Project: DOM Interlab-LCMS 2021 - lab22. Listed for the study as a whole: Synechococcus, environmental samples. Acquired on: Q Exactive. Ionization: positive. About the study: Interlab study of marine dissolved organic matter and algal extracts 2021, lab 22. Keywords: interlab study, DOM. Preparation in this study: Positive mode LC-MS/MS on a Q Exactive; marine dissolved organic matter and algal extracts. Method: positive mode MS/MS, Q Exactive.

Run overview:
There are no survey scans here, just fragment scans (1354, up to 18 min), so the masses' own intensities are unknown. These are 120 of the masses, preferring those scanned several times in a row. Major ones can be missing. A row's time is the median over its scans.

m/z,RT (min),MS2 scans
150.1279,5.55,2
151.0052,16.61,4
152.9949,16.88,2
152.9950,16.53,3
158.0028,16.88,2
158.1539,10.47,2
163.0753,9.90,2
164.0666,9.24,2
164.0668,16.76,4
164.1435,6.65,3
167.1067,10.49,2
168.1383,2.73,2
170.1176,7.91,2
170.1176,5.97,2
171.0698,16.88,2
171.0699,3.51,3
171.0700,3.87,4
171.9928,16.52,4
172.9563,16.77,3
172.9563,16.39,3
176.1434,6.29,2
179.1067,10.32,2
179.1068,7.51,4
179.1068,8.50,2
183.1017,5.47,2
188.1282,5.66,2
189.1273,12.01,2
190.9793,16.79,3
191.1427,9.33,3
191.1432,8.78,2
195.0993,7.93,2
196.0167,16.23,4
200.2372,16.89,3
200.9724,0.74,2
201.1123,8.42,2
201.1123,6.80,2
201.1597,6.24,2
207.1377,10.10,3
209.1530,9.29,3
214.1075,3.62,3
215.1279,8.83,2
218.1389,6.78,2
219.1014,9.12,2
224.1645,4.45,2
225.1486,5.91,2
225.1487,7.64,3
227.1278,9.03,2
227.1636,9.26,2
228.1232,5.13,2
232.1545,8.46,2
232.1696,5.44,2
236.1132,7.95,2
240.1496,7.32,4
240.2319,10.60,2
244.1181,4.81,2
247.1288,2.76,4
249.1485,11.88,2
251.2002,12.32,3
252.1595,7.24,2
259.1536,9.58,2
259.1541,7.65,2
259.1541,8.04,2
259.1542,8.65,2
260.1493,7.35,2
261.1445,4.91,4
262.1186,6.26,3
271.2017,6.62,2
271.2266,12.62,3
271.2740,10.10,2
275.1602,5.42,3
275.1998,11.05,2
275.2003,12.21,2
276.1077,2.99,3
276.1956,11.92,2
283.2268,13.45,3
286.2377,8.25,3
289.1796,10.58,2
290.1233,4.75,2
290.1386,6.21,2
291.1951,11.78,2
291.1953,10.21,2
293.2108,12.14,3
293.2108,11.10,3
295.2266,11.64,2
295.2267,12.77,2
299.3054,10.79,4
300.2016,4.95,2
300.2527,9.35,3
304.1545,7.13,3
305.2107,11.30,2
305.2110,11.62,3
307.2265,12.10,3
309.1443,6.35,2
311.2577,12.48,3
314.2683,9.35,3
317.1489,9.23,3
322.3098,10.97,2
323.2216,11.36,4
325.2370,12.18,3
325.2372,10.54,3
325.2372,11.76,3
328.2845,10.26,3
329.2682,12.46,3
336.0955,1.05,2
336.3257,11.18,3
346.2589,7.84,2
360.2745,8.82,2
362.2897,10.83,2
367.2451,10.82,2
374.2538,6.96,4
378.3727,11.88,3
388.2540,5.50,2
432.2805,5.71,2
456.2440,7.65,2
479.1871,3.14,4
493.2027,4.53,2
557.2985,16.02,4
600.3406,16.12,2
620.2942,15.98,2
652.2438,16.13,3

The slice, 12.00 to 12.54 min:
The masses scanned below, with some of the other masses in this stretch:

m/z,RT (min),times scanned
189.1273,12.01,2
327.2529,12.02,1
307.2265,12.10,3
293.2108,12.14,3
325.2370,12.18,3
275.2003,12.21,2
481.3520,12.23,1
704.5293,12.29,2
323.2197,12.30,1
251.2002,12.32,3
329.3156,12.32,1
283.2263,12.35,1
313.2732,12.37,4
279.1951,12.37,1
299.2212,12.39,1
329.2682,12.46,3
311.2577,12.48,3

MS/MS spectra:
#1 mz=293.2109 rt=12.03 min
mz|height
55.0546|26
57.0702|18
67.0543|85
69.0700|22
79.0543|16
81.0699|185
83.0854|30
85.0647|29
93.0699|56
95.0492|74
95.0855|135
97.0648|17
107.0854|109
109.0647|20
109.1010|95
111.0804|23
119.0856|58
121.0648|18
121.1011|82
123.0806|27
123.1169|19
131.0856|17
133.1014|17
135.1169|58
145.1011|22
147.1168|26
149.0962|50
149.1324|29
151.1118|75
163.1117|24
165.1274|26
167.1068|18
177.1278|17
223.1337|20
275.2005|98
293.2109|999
Ion formula C18H29O3+; adduct and structure open.
Assigned peaks:
  m/z 55.0546 C4H7+
  m/z 57.0702 C4H9+
  m/z 67.0543 C5H7+
  m/z 69.0700 C5H9+
  m/z 79.0543 C6H7+
  m/z 81.0699 C6H9+
  m/z 83.0854 C6H11+
  m/z 85.0647 C5H9O+
  m/z 93.0699 C7H9+
  m/z 95.0492 C6H7O+
  m/z 95.0855 C7H11+
  m/z 97.0648 C6H9O+
  m/z 107.0854 C8H11+
  m/z 109.0647 C7H9O+
  m/z 109.1010 C8H13+
  m/z 111.0804 C7H11O+
  m/z 119.0856 C9H11+
  m/z 121.0648 C8H9O+
  m/z 121.1011 C9H13+
  m/z 123.0806 C8H11O+
  m/z 123.1169 C9H15+
  m/z 131.0856 C10H11+
  m/z 133.1014 C10H13+
  m/z 135.1169 C10H15+
  m/z 145.1011 C11H13+
  m/z 147.1168 C11H15+
  m/z 149.0962 C10H13O+
  m/z 149.1324 C11H17+
  m/z 151.1118 C10H15O+
  m/z 163.1117 C11H15O+
  m/z 165.1274 C11H17O+
  m/z 167.1068 C10H15O2+
  m/z 177.1278 C12H17O+
  m/z 223.1337 C13H19O3+ (loss of C5H10)
  m/z 275.2005 C18H27O2+ (loss of H2O)
  m/z 293.2109 precursor

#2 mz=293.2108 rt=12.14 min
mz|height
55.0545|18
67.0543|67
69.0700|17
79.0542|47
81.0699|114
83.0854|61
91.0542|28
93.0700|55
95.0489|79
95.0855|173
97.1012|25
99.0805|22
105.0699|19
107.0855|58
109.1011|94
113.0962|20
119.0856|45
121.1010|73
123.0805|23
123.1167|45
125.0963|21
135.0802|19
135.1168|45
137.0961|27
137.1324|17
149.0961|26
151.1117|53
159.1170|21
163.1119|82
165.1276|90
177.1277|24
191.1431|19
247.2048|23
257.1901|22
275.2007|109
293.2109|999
Ion formula C18H29O3+; adduct and structure open.
Assigned peaks:
  m/z 55.0545 C4H7+
  m/z 67.0543 C5H7+
  m/z 69.0700 C5H9+
  m/z 79.0542 C6H7+
  m/z 81.0699 C6H9+
  m/z 83.0854 C6H11+
  m/z 91.0542 C7H7+
  m/z 93.0700 C7H9+
  m/z 95.0489 C6H7O+
  m/z 95.0855 C7H11+
  m/z 97.1012 C7H13+
  m/z 99.0805 C6H11O+
  m/z 105.0699 C8H9+
  m/z 107.0855 C8H11+
  m/z 109.1011 C8H13+
  m/z 113.0962 C7H13O+
  m/z 119.0856 C9H11+
  m/z 121.1010 C9H13+
  m/z 123.0805 C8H11O+
  m/z 123.1167 C9H15+
  m/z 125.0963 C8H13O+
  m/z 135.0802 C9H11O+
  m/z 135.1168 C10H15+
  m/z 137.0961 C9H13O+
  m/z 137.1324 C10H17+
  m/z 149.0961 C10H13O+
  m/z 151.1117 C10H15O+
  m/z 159.1170 C12H15+
  m/z 163.1119 C11H15O+
  m/z 165.1276 C11H17O+
  m/z 177.1277 C12H17O+
  m/z 191.1431 C13H19O+
  m/z 247.2048 C17H27O+ (loss of CH2O2)
  m/z 257.1901 C18H25O+ (loss of 2 H2O)
  m/z 275.2007 C18H27O2+ (loss of H2O)
  m/z 293.2109 precursor

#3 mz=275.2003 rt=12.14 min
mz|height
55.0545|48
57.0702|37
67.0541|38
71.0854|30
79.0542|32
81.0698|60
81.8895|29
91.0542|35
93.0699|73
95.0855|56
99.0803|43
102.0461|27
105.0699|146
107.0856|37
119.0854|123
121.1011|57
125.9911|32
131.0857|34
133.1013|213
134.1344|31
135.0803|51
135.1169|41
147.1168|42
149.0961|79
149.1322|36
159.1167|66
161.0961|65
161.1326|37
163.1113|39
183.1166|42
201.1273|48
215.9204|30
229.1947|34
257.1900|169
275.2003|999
Ion formula C18H27O2+; adduct and structure open.
Assigned peaks:
  m/z 55.0545 C4H7+
  m/z 57.0702 C4H9+
  m/z 67.0541 C5H7+
  m/z 71.0854 C5H11+
  m/z 79.0542 C6H7+
  m/z 81.0698 C6H9+
  m/z 91.0542 C7H7+
  m/z 93.0699 C7H9+
  m/z 95.0855 C7H11+
  m/z 99.0803 C6H11O+
  m/z 102.0461 C8H6+•
  m/z 105.0699 C8H9+
  m/z 107.0856 C8H11+
  m/z 119.0854 C9H11+
  m/z 121.1011 C9H13+
  m/z 131.0857 C10H11+
  m/z 133.1013 C10H13+
  m/z 135.0803 C9H11O+
  m/z 135.1169 C10H15+
  m/z 147.1168 C11H15+
  m/z 149.0961 C10H13O+
  m/z 149.1322 C11H17+
  m/z 159.1167 C12H15+
  m/z 161.0961 C11H13O+
  m/z 161.1326 C12H17+
  m/z 163.1113 C11H15O+
  m/z 201.1273 C14H17O+ (loss of C4H10O)
  m/z 229.1947 C17H25+ (loss of CH2O2)
  m/z 257.1900 C18H25O+ (loss of H2O)
  m/z 275.2003 precursor

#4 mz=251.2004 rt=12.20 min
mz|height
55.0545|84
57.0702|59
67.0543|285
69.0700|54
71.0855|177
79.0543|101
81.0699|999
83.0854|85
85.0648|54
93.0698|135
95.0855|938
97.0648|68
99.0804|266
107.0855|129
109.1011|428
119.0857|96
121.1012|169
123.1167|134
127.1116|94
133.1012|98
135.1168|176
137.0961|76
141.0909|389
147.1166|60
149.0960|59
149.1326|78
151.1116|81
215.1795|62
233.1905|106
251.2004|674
Ion formula C16H27O2+; adduct and structure open.
Assigned peaks:
  m/z 55.0545 C4H7+
  m/z 57.0702 C4H9+
  m/z 67.0543 C5H7+
  m/z 69.0700 C5H9+
  m/z 71.0855 C5H11+
  m/z 79.0543 C6H7+
  m/z 81.0699 C6H9+
  m/z 83.0854 C6H11+
  m/z 85.0648 C5H9O+
  m/z 93.0698 C7H9+
  m/z 95.0855 C7H11+
  m/z 97.0648 C6H9O+
  m/z 99.0804 C6H11O+
  m/z 107.0855 C8H11+
  m/z 109.1011 C8H13+
  m/z 119.0857 C9H11+
  m/z 121.1012 C9H13+
  m/z 123.1167 C9H15+
  m/z 127.1116 C8H15O+
  m/z 133.1012 C10H13+
  m/z 135.1168 C10H15+
  m/z 137.0961 C9H13O+
  m/z 141.0909 C8H13O2+
  m/z 147.1166 C11H15+
  m/z 149.0960 C10H13O+
  m/z 149.1326 C11H17+
  m/z 151.1116 C10H15O+
  m/z 215.1795 C16H23+ (loss of 2 H2O)
  m/z 233.1905 C16H25O+ (loss of H2O)
  m/z 251.2004 precursor

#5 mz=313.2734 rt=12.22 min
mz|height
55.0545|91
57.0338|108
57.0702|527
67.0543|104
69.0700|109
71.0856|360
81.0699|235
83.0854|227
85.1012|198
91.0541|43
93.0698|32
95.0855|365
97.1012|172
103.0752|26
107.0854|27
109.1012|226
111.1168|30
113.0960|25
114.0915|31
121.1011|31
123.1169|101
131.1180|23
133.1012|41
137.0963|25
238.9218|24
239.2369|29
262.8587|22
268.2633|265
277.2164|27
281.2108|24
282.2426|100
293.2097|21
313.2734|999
Ion formula C19H37O3+; adduct and structure open.
Assigned peaks:
  m/z 55.0545 C4H7+
  m/z 57.0338 C3H5O+
  m/z 57.0702 C4H9+
  m/z 67.0543 C5H7+
  m/z 69.0700 C5H9+
  m/z 71.0856 C5H11+
  m/z 81.0699 C6H9+
  m/z 83.0854 C6H11+
  m/z 85.1012 C6H13+
  m/z 91.0541 C7H7+
  m/z 93.0698 C7H9+
  m/z 95.0855 C7H11+
  m/z 97.1012 C7H13+
  m/z 103.0752 C5H11O2+
  m/z 107.0854 C8H11+
  m/z 109.1012 C8H13+
  m/z 111.1168 C8H15+
  m/z 113.0960 C7H13O+
  m/z 121.1011 C9H13+
  m/z 123.1169 C9H15+
  m/z 133.1012 C10H13+
  m/z 137.0963 C9H13O+
  m/z 239.2369 C16H31O+ (loss of C3H6O2)
  m/z 313.2734 precursor

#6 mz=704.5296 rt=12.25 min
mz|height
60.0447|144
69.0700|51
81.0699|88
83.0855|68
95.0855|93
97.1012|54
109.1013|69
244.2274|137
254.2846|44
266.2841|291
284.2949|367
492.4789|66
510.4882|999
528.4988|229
[M+H]+ of C38H73NO10; a weak lead is Alpha-Galactouronosylceramide II, CCCCCCCCCCCCCCCC(O)C(COC1OC(C(=O)O)C(O)C(O)C1O)NC(=O)C(O)CCCCCCCCCCCC or something close to it.
Assigned peaks:
  m/z 60.0447 C2H6NO+
  m/z 69.0700 C5H9+
  m/z 81.0699 C6H9+
  m/z 83.0855 C6H11+
  m/z 95.0855 C7H11+
  m/z 97.1012 C7H13+
  m/z 109.1013 C8H13+
  m/z 244.2274 C14H30NO2+
  m/z 254.2846 C17H36N+
  m/z 266.2841 C18H36N+
  m/z 284.2949 C18H38NO+
  m/z 492.4789 C32H62NO2+
  m/z 510.4882 C32H64NO3+
  m/z 528.4988 C32H66NO4+

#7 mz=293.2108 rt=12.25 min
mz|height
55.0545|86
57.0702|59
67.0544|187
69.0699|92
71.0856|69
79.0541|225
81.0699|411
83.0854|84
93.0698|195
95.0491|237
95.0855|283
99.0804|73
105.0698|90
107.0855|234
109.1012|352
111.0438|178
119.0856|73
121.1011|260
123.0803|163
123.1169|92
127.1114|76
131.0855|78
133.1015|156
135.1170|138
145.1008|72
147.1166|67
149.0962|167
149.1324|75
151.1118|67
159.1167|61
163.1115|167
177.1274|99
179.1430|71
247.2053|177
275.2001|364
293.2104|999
Ion formula C18H29O3+; adduct and structure open. May be an in-source fragment.
Assigned peaks:
  m/z 55.0545 C4H7+
  m/z 57.0702 C4H9+
  m/z 67.0544 C5H7+
  m/z 69.0699 C5H9+
  m/z 71.0856 C5H11+
  m/z 79.0541 C6H7+
  m/z 81.0699 C6H9+
  m/z 83.0854 C6H11+
  m/z 93.0698 C7H9+
  m/z 95.0491 C6H7O+
  m/z 95.0855 C7H11+
  m/z 99.0804 C6H11O+
  m/z 105.0698 C8H9+
  m/z 107.0855 C8H11+
  m/z 109.1012 C8H13+
  m/z 111.0438 C6H7O2+
  m/z 119.0856 C9H11+
  m/z 121.1011 C9H13+
  m/z 123.0803 C8H11O+
  m/z 123.1169 C9H15+
  m/z 127.1114 C8H15O+
  m/z 131.0855 C10H11+
  m/z 133.1015 C10H13+
  m/z 135.1170 C10H15+
  m/z 145.1008 C11H13+
  m/z 147.1166 C11H15+
  m/z 149.0962 C10H13O+
  m/z 149.1324 C11H17+
  m/z 151.1118 C10H15O+
  m/z 159.1167 C12H15+
  m/z 163.1115 C11H15O+
  m/z 177.1274 C12H17O+
  m/z 179.1430 C12H19O+
  m/z 247.2053 C17H27O+ (loss of CH2O2)
  m/z 275.2001 C18H27O2+ (loss of H2O)
  m/z 293.2104 precursor

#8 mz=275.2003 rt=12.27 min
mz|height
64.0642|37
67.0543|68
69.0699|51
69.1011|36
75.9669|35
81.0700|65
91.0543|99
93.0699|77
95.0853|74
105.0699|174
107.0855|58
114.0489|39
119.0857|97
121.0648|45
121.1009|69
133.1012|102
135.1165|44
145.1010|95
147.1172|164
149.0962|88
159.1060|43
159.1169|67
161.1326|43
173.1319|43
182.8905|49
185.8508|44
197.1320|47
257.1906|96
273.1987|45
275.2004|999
Ion formula C18H27O2+; adduct and structure open. Class: Fatty Acyls.
Assigned peaks:
  m/z 67.0543 C5H7+
  m/z 69.0699 C5H9+
  m/z 81.0700 C6H9+
  m/z 91.0543 C7H7+
  m/z 93.0699 C7H9+
  m/z 95.0853 C7H11+
  m/z 105.0699 C8H9+
  m/z 107.0855 C8H11+
  m/z 119.0857 C9H11+
  m/z 121.0648 C8H9O+
  m/z 121.1009 C9H13+
  m/z 133.1012 C10H13+
  m/z 135.1165 C10H15+
  m/z 145.1010 C11H13+
  m/z 147.1172 C11H15+
  m/z 149.0962 C10H13O+
  m/z 159.1169 C12H15+
  m/z 161.1326 C12H17+
  m/z 173.1319 C13H17+
  m/z 197.1320 C15H17+
  m/z 257.1906 C18H25O+ (loss of H2O)

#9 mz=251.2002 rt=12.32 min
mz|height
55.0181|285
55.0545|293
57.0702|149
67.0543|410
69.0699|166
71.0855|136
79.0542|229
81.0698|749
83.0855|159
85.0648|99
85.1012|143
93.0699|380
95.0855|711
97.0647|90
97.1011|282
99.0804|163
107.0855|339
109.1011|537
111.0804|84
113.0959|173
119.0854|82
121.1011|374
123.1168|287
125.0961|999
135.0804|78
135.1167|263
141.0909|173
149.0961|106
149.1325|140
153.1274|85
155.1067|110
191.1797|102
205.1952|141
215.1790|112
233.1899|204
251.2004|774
Ion formula C16H27O2+; adduct and structure open.
Assigned peaks:
  m/z 55.0181 C3H3O+
  m/z 55.0545 C4H7+
  m/z 57.0702 C4H9+
  m/z 67.0543 C5H7+
  m/z 69.0699 C5H9+
  m/z 71.0855 C5H11+
  m/z 79.0542 C6H7+
  m/z 81.0698 C6H9+
  m/z 83.0855 C6H11+
  m/z 85.0648 C5H9O+
  m/z 85.1012 C6H13+
  m/z 93.0699 C7H9+
  m/z 95.0855 C7H11+
  m/z 97.0647 C6H9O+
  m/z 97.1011 C7H13+
  m/z 99.0804 C6H11O+
  m/z 107.0855 C8H11+
  m/z 109.1011 C8H13+
  m/z 111.0804 C7H11O+
  m/z 113.0959 C7H13O+
  m/z 119.0854 C9H11+
  m/z 121.1011 C9H13+
  m/z 123.1168 C9H15+
  m/z 125.0961 C8H13O+
  m/z 135.0804 C9H11O+
  m/z 135.1167 C10H15+
  m/z 141.0909 C8H13O2+
  m/z 149.0961 C10H13O+
  m/z 149.1325 C11H17+
  m/z 153.1274 C10H17O+ (loss of C6H10O)
  m/z 155.1067 C9H15O2+ (loss of C7H12)
  m/z 191.1797 C14H23+ (loss of C2H4O2)
  m/z 205.1952 C15H25+ (loss of CH2O2)
  m/z 215.1790 C16H23+ (loss of 2 H2O)
  m/z 233.1899 C16H25O+ (loss of H2O)
  m/z 251.2004 precursor

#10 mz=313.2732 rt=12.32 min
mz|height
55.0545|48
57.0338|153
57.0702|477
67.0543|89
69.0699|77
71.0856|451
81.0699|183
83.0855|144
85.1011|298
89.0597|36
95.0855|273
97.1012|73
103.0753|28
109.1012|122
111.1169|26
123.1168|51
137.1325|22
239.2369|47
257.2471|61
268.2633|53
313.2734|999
Ion formula C19H37O3+; adduct and structure open. Class: Glycerolipids.
Assigned peaks:
  m/z 55.0545 C4H7+
  m/z 57.0338 C3H5O+
  m/z 57.0702 C4H9+
  m/z 67.0543 C5H7+
  m/z 69.0699 C5H9+
  m/z 71.0856 C5H11+
  m/z 81.0699 C6H9+
  m/z 83.0855 C6H11+
  m/z 85.1011 C6H13+
  m/z 95.0855 C7H11+
  m/z 97.1012 C7H13+
  m/z 103.0753 C5H11O2+
  m/z 109.1012 C8H13+
  m/z 111.1169 C8H15+
  m/z 123.1168 C9H15+
  m/z 137.1325 C10H17+
  m/z 239.2369 C16H31O+ (loss of C3H6O2)
  m/z 257.2471 C16H33O2+ (loss of C3H4O)
  m/z 313.2734 precursor

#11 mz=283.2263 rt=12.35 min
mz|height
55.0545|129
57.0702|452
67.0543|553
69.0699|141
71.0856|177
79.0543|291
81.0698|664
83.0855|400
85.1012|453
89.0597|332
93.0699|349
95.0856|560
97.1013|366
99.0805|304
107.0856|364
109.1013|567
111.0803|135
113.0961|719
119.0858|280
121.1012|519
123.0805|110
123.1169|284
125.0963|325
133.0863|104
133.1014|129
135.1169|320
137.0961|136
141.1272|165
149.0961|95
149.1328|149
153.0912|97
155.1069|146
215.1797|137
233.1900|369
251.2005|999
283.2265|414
A weak lead: FA 16:2;O methyl ester, C17H30O3, [M+H]+.
Assigned peaks:
  m/z 55.0545 C4H7+
  m/z 57.0702 C4H9+
  m/z 67.0543 C5H7+
  m/z 69.0699 C5H9+
  m/z 71.0856 C5H11+
  m/z 79.0543 C6H7+
  m/z 81.0698 C6H9+
  m/z 83.0855 C6H11+
  m/z 85.1012 C6H13+
  m/z 93.0699 C7H9+
  m/z 95.0856 C7H11+
  m/z 97.1013 C7H13+
  m/z 99.0805 C6H11O+
  m/z 107.0856 C8H11+
  m/z 109.1013 C8H13+
  m/z 111.0803 C7H11O+
  m/z 113.0961 C7H13O+
  m/z 119.0858 C9H11+
  m/z 121.1012 C9H13+
  m/z 123.0805 C8H11O+
  m/z 123.1169 C9H15+
  m/z 125.0963 C8H13O+
  m/z 133.1014 C10H13+
  m/z 135.1169 C10H15+
  m/z 137.0961 C9H13O+
  m/z 141.1272 C9H17O+
  m/z 149.0961 C10H13O+
  m/z 149.1328 C11H17+
  m/z 153.0912 C9H13O2+
  m/z 155.1069 C9H15O2+
  m/z 215.1797 C16H23+
  m/z 233.1900 C16H25O+
  m/z 251.2005 C16H27O2+ (loss of CH4O)
  m/z 283.2265 precursor

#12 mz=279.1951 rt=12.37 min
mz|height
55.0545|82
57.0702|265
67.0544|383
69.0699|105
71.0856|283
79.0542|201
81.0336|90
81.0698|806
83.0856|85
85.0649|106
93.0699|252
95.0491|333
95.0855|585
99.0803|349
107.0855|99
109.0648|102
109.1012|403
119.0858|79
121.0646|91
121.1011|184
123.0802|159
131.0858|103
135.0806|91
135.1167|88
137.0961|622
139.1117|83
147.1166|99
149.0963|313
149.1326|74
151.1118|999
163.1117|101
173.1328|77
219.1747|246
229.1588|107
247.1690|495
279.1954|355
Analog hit: FA 18:3;O | [M+H]+ | delta -16.0313 | -CH4. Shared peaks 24, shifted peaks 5. So [M+H]+ of C17H26O3. The scaffold is a hypothesis.
Assigned peaks:
  m/z 55.0545 C4H7+
  m/z 57.0702 C4H9+
  m/z 67.0544 C5H7+
  m/z 69.0699 C5H9+
  m/z 71.0856 C5H11+
  m/z 79.0542 C6H7+
  m/z 81.0336 C5H5O+
  m/z 81.0698 C6H9+
  m/z 83.0856 C6H11+
  m/z 93.0699 C7H9+
  m/z 95.0491 C6H7O+
  m/z 95.0855 C7H11+
  m/z 99.0803 C6H11O+
  m/z 107.0855 C8H11+
  m/z 109.0648 C7H9O+
  m/z 109.1012 C8H13+
  m/z 119.0858 C9H11+
  m/z 121.0646 C8H9O+
  m/z 121.1011 C9H13+
  m/z 123.0802 C8H11O+
  m/z 131.0858 C10H11+
  m/z 135.0806 C9H11O+
  m/z 135.1167 C10H15+
  m/z 137.0961 C9H13O+
  m/z 147.1166 C11H15+
  m/z 149.0963 C10H13O+
  m/z 149.1326 C11H17+
  m/z 151.1118 C10H15O+
  m/z 163.1117 C11H15O+
  m/z 279.1954 precursor

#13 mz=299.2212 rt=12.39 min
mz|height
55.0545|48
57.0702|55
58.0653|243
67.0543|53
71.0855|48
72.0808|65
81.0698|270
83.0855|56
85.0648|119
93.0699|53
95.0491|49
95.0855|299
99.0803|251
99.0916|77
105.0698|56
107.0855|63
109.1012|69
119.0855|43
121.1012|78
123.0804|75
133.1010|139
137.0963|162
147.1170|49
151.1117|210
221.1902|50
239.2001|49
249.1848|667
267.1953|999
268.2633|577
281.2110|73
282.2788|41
Likely formula C17H30O4 ([M+H]+, ion C17H31O4+).
Assigned peaks:
  m/z 55.0545 C4H7+
  m/z 57.0702 C4H9+
  m/z 67.0543 C5H7+
  m/z 71.0855 C5H11+
  m/z 81.0698 C6H9+
  m/z 83.0855 C6H11+
  m/z 85.0648 C5H9O+
  m/z 93.0699 C7H9+
  m/z 95.0491 C6H7O+
  m/z 95.0855 C7H11+
  m/z 99.0803 C6H11O+
  m/z 105.0698 C8H9+
  m/z 107.0855 C8H11+
  m/z 109.1012 C8H13+
  m/z 119.0855 C9H11+
  m/z 121.1012 C9H13+
  m/z 123.0804 C8H11O+
  m/z 133.1010 C10H13+
  m/z 137.0963 C9H13O+
  m/z 147.1170 C11H15+
  m/z 151.1117 C10H15O+
  m/z 221.1902 C15H25O+ (loss of C2H6O3)
  m/z 239.2001 C15H27O2+ (loss of C2H4O2)
  m/z 249.1848 C16H25O2+
  m/z 267.1953 C16H27O3+ (loss of CH4O)
  m/z 281.2110 C17H29O3+ (loss of H2O)

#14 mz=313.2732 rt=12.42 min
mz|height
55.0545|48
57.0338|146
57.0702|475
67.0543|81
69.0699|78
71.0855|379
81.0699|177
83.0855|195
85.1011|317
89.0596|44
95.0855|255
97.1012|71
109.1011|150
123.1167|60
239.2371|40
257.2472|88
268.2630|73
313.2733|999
Ion formula C19H37O3+; adduct and structure open.
Assigned peaks:
  m/z 55.0545 C4H7+
  m/z 57.0338 C3H5O+
  m/z 57.0702 C4H9+
  m/z 67.0543 C5H7+
  m/z 69.0699 C5H9+
  m/z 71.0855 C5H11+
  m/z 81.0699 C6H9+
  m/z 83.0855 C6H11+
  m/z 85.1011 C6H13+
  m/z 95.0855 C7H11+
  m/z 97.1012 C7H13+
  m/z 109.1011 C8H13+
  m/z 123.1167 C9H15+
  m/z 239.2371 C16H31O+ (loss of C3H6O2)
  m/z 257.2472 C16H33O2+ (loss of C3H4O)
  m/z 313.2733 precursor

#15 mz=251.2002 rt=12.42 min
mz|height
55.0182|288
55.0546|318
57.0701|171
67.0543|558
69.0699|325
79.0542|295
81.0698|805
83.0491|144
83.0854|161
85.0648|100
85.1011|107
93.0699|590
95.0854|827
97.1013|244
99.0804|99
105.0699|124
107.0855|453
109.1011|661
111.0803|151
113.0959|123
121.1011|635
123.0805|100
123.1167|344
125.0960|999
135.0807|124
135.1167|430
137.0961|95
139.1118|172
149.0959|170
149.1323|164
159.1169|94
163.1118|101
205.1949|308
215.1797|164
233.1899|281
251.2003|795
Ion formula C16H27O2+; adduct and structure open.
Assigned peaks:
  m/z 55.0182 C3H3O+
  m/z 55.0546 C4H7+
  m/z 57.0701 C4H9+
  m/z 67.0543 C5H7+
  m/z 69.0699 C5H9+
  m/z 79.0542 C6H7+
  m/z 81.0698 C6H9+
  m/z 83.0491 C5H7O+
  m/z 83.0854 C6H11+
  m/z 85.0648 C5H9O+
  m/z 85.1011 C6H13+
  m/z 93.0699 C7H9+
  m/z 95.0854 C7H11+
  m/z 97.1013 C7H13+
  m/z 99.0804 C6H11O+
  m/z 105.0699 C8H9+
  m/z 107.0855 C8H11+
  m/z 109.1011 C8H13+
  m/z 111.0803 C7H11O+
  m/z 113.0959 C7H13O+
  m/z 121.1011 C9H13+
  m/z 123.0805 C8H11O+
  m/z 123.1167 C9H15+
  m/z 125.0960 C8H13O+
  m/z 135.0807 C9H11O+
  m/z 135.1167 C10H15+
  m/z 137.0961 C9H13O+
  m/z 139.1118 C9H15O+
  m/z 149.0959 C10H13O+
  m/z 149.1323 C11H17+
  m/z 163.1118 C11H15O+ (loss of C5H12O)
  m/z 205.1949 C15H25+ (loss of CH2O2)
  m/z 215.1797 C16H23+ (loss of 2 H2O)
  m/z 233.1899 C16H25O+ (loss of H2O)
  m/z 251.2003 precursor

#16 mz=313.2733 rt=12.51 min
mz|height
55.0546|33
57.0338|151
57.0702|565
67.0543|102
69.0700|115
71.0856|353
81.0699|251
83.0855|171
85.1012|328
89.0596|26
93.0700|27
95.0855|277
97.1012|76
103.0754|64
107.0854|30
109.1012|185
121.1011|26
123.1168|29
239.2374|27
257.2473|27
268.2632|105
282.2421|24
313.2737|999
Ion formula C19H37O3+; adduct and structure open.
Assigned peaks:
  m/z 55.0546 C4H7+
  m/z 57.0338 C3H5O+
  m/z 57.0702 C4H9+
  m/z 67.0543 C5H7+
  m/z 69.0700 C5H9+
  m/z 71.0856 C5H11+
  m/z 81.0699 C6H9+
  m/z 83.0855 C6H11+
  m/z 85.1012 C6H13+
  m/z 93.0700 C7H9+
  m/z 95.0855 C7H11+
  m/z 97.1012 C7H13+
  m/z 103.0754 C5H11O2+
  m/z 107.0854 C8H11+
  m/z 109.1012 C8H13+
  m/z 121.1011 C9H13+
  m/z 123.1168 C9H15+
  m/z 239.2374 C16H31O+ (loss of C3H6O2)
  m/z 257.2473 C16H33O2+ (loss of C3H4O)
  m/z 313.2737 precursor

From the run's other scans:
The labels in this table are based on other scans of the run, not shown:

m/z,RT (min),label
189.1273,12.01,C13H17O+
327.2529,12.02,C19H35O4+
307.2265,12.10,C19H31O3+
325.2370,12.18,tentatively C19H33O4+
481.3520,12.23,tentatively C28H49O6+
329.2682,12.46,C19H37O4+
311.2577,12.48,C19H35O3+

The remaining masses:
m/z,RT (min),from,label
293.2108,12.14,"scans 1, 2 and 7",C18H29O3+
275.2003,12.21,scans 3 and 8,C18H27O2+
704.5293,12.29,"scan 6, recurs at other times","tentatively Alpha-Galactouronosylceramide II or an isomer, C38H73NO10 [M+H]+ (perhaps background, or a peak's tail)"
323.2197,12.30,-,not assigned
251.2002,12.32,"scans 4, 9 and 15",C16H27O2+
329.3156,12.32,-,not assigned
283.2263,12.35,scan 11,"tentatively FA 16:2;O methyl ester, C17H30O3 [M+H]+"
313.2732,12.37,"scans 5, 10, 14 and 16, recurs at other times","C19H37O3+ (perhaps background, or a peak's tail)"
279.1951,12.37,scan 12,probably C17H26O3 [M+H]+
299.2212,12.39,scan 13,probably C17H30O4 [M+H]+